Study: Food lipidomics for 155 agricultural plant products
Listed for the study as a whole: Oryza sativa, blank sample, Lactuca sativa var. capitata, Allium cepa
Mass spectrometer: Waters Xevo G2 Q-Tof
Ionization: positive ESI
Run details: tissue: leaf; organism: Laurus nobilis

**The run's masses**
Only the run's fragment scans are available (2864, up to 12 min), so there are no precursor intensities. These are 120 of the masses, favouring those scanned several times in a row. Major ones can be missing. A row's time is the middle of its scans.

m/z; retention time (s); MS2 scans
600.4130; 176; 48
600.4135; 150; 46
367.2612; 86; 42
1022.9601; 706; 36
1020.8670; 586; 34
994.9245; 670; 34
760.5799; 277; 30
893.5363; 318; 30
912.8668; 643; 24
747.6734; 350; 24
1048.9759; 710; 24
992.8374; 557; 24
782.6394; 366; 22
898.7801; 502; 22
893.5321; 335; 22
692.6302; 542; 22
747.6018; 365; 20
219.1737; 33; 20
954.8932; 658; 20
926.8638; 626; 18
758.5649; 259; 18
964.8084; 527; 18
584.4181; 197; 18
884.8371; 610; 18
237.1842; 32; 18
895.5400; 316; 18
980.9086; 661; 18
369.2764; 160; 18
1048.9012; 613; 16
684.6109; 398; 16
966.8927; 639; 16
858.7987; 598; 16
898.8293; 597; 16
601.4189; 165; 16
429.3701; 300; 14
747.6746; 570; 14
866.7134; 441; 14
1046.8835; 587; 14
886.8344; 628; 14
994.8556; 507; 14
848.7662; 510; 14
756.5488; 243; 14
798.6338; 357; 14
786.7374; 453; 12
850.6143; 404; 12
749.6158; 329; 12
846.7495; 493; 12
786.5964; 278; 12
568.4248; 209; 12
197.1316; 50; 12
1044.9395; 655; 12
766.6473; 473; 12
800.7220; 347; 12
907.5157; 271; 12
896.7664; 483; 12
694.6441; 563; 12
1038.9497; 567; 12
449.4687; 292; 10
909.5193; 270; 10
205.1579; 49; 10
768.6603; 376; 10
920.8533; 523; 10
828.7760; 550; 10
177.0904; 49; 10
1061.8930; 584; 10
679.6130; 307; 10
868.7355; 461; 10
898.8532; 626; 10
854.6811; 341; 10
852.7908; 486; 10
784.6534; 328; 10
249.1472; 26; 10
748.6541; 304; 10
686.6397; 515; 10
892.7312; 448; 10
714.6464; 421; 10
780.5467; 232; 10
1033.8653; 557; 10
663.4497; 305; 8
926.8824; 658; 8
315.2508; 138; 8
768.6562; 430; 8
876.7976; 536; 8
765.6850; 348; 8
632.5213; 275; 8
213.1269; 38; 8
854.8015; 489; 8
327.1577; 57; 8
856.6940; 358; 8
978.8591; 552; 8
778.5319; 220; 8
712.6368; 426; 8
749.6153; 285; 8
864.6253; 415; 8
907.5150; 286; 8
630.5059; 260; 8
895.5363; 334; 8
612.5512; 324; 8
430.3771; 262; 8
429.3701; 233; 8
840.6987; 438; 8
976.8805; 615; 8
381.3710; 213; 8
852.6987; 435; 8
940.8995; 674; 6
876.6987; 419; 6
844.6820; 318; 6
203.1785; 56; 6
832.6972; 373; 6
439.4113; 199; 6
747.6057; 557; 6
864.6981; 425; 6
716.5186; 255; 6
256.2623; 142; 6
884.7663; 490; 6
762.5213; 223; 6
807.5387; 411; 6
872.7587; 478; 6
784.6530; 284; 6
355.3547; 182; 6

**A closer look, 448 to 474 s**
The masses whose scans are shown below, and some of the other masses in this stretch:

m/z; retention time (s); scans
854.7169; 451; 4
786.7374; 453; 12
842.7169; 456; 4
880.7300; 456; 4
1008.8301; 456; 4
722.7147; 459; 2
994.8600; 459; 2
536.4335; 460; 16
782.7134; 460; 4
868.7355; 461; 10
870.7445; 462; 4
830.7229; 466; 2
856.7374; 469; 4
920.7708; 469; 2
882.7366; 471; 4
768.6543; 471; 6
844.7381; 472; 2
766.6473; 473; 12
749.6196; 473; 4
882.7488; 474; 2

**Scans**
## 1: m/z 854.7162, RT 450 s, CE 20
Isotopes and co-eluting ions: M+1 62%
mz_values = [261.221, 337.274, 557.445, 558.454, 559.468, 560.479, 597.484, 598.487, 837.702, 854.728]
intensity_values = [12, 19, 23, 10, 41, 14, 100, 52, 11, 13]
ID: Ion formula C54H96NO6+; adduct and structure open. Confidence 0.99.
Annotated peaks:
- 854.728 precursor
- 837.702 C54H93O6+
- 598.487 C38H64NO4+
- 597.484 C39H65O4+
- 560.479 C36H64O4+•
- 559.468 C36H63O4+
- 558.454 C35H60NO4+
- 557.445 C35H59NO4+•
- 337.274 C21H37O3+
- 261.221 C18H29O+

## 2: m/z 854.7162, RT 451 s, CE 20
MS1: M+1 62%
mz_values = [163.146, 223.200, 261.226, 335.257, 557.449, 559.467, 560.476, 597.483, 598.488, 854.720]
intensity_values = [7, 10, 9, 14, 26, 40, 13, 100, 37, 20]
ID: Lipid: TG 51:6 (C54H92O6, [M+NH4]+).
Annotated peaks:
- 854.720 precursor
- 560.476 C36H64O4+•
- 335.257 C21H35O3+

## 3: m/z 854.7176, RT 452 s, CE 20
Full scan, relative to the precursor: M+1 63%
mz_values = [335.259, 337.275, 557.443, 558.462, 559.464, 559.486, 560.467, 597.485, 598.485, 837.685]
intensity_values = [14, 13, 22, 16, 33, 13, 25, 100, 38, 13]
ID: Ion formula C54H96NO6+; adduct and structure open. Confidence 1.00. Class: Glycerolipids.
Annotated peaks:
- 597.485 C39H65O4+
- 560.467 C35H62NO4+
- 558.462 C36H62O4+•
- 557.443 C35H59NO4+•
- 337.275 C21H37O3+
- 335.259 C21H35O3+

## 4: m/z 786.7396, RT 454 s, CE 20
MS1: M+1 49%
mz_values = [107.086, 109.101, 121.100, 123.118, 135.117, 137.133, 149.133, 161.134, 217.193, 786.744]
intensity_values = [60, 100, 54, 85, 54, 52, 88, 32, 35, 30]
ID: Low-mass fragments fit 137.133 C10H17+, 109.101 C8H13+, 107.086 C8H11+.

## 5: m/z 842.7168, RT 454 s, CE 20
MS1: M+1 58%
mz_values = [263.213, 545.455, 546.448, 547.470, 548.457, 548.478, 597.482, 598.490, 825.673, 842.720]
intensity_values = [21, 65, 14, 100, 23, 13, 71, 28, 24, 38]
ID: triacylglycerol; TG 50:5; C53H92O6; [M+NH4]+. Only the total of carbons and double bonds is known.
Annotated peaks:
- 842.720 precursor
- 548.478 C35H64O4+•
- 547.470 C35H63O4+
- 546.448 C34H60NO4+
- 545.455 C35H61O4+

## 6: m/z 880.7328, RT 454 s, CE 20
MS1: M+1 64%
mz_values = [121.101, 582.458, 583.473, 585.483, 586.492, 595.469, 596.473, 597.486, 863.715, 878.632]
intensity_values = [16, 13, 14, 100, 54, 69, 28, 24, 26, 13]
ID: Lipid: TG 53:7 (C56H94O6, [M+NH4]+).
Annotated peaks:
- 863.715 C56H95O6+
- 597.486 C39H65O4+
- 595.469 C39H63O4+
- 586.492 C38H66O4+•
- 583.473 C38H63O4+

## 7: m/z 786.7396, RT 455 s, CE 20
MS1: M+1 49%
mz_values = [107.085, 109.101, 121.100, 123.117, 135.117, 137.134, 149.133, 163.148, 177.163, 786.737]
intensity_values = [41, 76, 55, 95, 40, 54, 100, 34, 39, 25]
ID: Low-mass fragments fit 163.148 C12H19+, 109.101 C8H13+, 107.085 C8H11+.

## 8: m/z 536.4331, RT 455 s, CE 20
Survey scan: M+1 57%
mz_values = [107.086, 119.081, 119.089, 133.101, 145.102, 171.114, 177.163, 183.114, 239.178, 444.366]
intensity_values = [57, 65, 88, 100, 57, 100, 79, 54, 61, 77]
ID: Low-mass fragments fit 145.102 C11H13+, 119.081 C4H11N2O2+, 107.086 C8H11+.

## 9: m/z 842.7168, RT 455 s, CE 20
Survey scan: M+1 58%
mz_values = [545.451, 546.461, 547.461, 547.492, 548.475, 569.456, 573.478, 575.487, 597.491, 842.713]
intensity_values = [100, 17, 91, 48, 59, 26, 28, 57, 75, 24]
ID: Ion formula C53H96NO6+; adduct and structure open. Confidence 0.95.
Annotated peaks:
- 842.713 precursor
- 597.491 C39H65O4+
- 575.487 C36H65NO4+•
- 573.478 C36H63NO4+•
- 569.456 C37H61O4+
- 547.492 C32H67O6+
- 547.461 C34H61NO4+•
- 546.461 C35H62O4+•

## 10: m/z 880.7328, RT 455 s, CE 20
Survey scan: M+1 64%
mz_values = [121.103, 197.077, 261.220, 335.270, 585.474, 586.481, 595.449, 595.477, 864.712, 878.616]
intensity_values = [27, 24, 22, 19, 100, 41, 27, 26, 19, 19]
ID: Ion formula C56H98NO6+; adduct and structure open. Confidence 0.92.
Annotated peaks:
- 864.712 C55H94NO6+
- 595.477 C39H63O4+
- 586.481 C37H64NO4+
- 585.474 C37H63NO4+•
- 261.220 C18H29O+

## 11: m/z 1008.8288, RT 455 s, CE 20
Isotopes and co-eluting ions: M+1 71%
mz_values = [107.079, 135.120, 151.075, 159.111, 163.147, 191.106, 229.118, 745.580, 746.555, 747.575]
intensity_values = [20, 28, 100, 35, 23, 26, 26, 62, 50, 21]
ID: No annotation.

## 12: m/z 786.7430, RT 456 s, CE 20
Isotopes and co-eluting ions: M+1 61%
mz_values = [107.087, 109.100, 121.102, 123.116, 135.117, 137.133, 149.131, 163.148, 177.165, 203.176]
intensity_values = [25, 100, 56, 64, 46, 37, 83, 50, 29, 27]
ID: Low-mass fragments fit 163.148 C12H19+, 137.133 C10H17+.

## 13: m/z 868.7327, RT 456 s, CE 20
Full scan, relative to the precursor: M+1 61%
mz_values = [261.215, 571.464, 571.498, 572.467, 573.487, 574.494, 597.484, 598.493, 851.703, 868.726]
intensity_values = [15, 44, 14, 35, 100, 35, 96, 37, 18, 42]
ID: Ion formula C55H98NO6+; adduct and structure open. Confidence 1.00. Class: Glycerolipids.
Annotated peaks:
- 598.493 C39H66O4+•
- 597.484 C39H65O4+
- 574.494 C37H66O4+•
- 573.487 C37H65O4+
- 572.467 C36H62NO4+

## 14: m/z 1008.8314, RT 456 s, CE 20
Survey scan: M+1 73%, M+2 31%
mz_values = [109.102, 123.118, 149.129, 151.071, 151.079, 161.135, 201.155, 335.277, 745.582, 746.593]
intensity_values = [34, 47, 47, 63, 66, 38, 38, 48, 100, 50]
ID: Low-mass fragments fit 109.102 C8H13+.

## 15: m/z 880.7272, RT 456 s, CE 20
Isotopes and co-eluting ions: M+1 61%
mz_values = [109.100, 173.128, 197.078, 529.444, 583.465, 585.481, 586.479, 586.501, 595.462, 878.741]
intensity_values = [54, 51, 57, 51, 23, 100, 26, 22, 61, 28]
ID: Tentative composition C56H98NO6+. A better scan would help confirm this.

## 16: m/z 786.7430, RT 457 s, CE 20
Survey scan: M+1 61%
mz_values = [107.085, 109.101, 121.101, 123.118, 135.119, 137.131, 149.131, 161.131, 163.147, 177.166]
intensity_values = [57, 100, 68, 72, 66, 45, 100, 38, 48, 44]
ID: Low-mass fragments fit 109.101 C8H13+.

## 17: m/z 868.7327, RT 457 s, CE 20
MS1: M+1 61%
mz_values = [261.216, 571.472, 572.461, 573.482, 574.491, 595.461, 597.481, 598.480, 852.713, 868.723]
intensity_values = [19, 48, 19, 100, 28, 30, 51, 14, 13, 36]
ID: Ion formula C55H98NO6+; adduct and structure open. A better scan would help confirm this.

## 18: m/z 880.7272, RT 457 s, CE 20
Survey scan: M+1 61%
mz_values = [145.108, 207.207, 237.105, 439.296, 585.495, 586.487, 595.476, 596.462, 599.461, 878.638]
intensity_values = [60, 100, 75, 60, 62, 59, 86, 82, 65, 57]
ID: Tentative composition C56H98NO6+. A better scan would help confirm this.

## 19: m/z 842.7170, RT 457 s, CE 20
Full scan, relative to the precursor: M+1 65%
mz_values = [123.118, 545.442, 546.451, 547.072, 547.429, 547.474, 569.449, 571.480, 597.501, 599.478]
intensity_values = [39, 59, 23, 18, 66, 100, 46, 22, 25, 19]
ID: Ion formula C53H96NO6+; adduct and structure open. A better scan would help confirm this.

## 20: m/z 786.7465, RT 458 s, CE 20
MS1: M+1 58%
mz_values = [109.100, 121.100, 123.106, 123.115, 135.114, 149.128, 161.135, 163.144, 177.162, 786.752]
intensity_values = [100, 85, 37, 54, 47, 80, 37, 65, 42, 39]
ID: No confident match or formula.

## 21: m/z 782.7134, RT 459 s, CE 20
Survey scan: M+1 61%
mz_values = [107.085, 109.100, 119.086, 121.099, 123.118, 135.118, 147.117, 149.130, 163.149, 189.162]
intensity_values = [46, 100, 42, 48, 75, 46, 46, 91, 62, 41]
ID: Low-mass fragments fit 147.117 C11H15+, 119.086 C9H11+.

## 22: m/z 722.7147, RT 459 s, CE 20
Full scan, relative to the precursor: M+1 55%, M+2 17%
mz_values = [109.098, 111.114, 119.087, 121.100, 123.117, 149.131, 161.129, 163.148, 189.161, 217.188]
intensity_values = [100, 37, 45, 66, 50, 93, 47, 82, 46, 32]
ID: Low-mass fragments fit 163.148 C12H19+, 119.087 C9H11+.

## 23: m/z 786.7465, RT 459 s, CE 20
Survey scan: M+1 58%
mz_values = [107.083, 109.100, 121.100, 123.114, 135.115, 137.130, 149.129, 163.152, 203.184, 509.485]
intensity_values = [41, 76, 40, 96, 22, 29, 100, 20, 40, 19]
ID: Unknown.

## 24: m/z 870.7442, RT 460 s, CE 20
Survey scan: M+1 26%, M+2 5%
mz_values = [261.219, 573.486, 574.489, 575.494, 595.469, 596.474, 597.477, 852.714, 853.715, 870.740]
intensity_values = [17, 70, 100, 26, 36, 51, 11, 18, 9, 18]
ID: Ion formula C55H98NO6+; adduct and structure open. The selected precursor is its M+2 isotope peak.

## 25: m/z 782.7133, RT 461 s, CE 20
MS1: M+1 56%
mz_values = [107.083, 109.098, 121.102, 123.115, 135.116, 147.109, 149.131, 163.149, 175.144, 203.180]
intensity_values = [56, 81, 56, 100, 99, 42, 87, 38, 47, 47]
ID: Low-mass fragments fit 163.149 C12H19+.

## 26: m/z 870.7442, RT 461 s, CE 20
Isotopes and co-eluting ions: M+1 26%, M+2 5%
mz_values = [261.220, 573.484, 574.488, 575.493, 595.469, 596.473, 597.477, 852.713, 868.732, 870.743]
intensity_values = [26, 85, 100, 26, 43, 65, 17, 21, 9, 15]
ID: Ion formula C55H98NO6+; adduct and structure open. The selected precursor is its M+2 isotope peak.

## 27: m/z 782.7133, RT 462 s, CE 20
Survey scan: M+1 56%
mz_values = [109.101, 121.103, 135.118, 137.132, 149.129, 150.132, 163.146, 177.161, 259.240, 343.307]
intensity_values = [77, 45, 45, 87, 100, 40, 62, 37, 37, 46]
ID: Low-mass fragments fit 137.132 C10H17+, 109.101 C8H13+.

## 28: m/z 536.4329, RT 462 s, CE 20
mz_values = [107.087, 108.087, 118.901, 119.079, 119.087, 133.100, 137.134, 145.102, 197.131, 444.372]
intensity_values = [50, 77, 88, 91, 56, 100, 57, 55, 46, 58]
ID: Unassigned.

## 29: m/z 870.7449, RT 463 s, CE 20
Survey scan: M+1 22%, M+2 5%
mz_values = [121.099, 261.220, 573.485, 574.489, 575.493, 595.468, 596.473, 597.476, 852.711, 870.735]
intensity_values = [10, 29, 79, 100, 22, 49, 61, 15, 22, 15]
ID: Ion formula C55H98NO6+; adduct and structure open. The selected precursor is its M+2 isotope peak.

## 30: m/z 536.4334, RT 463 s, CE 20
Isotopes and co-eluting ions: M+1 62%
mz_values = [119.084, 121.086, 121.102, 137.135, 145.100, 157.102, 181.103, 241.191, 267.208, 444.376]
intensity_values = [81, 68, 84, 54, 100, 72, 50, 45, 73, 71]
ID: Not annotated.

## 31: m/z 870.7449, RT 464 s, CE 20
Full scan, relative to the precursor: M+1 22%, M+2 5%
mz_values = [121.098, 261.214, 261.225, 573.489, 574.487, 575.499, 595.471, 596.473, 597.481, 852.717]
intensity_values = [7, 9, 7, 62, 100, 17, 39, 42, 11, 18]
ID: Ion formula C55H98NO6+; adduct and structure open. The selected precursor is its M+2 isotope peak.

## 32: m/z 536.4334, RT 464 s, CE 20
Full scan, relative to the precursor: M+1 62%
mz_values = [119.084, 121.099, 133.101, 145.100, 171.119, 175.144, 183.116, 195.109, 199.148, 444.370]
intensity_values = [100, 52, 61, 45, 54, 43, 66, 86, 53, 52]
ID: No annotation.

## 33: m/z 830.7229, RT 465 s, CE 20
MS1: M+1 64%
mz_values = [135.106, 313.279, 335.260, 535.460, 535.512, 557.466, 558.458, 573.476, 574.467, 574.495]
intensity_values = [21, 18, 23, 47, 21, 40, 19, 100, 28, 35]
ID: Ion formula C52H96NO6+; adduct and structure open. A better scan would help confirm this. Confidence 0.96.
Annotated peaks:
- 574.495 C37H66O4+•
- 573.476 C36H63NO4+•
- 535.460 C33H61NO4+•

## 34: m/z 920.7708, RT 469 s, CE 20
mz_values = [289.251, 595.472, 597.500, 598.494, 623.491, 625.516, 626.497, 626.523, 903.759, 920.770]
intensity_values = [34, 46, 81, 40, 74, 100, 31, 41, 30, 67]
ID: Tentative composition C59H102NO6+. Confidence 0.75.
Annotated peaks:
- 920.770 precursor
- 626.523 C41H70O4+•
- 625.516 C41H69O4+
- 623.491 C40H65NO4+•
- 598.494 C39H66O4+•
- 595.472 C39H63O4+
- 289.251 C20H33O+

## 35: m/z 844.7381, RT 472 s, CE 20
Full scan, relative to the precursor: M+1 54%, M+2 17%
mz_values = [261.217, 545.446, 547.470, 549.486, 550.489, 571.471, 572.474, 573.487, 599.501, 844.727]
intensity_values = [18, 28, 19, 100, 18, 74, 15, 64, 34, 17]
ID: Ion formula C53H98NO6+; adduct and structure open. Confidence 1.00. Class: Glycerolipids.
Annotated peaks:
- 599.501 C39H67O4+
- 573.487 C37H65O4+
- 571.471 C37H63O4+
- 549.486 C35H65O4+
- 547.470 C35H63O4+
- 545.446 C34H59NO4+•

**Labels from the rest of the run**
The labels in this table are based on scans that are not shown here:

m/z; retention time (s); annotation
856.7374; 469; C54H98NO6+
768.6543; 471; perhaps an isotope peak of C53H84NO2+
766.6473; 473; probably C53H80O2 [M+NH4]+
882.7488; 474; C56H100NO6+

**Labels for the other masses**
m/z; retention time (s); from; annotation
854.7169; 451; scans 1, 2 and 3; TG 51:6, C54H92O6 [M+NH4]+
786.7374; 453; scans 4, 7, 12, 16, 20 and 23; not assigned
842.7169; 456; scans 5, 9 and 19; TG 50:5, C53H92O6 [M+NH4]+
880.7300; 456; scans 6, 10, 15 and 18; TG 53:7, C56H94O6 [M+NH4]+
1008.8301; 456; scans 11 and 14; not assigned
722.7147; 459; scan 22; not assigned
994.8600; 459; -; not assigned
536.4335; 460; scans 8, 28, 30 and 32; not assigned
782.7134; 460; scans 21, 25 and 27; not assigned
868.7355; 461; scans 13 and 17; C55H98NO6+
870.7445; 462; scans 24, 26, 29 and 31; perhaps an isotope peak of C55H98NO6+
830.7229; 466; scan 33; probably C52H96NO6+
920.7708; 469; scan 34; tentatively C59H102NO6+
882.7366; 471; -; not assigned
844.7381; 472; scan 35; C53H98NO6+
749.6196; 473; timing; probably [M+H]+ of the molecule that gives 766.6473 (C53H80O2)

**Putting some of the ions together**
- At 473 s, 2 masses probably come from one molecule, C53H80O2: 766.6473 [M+NH4]+ and 749.6196 [M+H]+.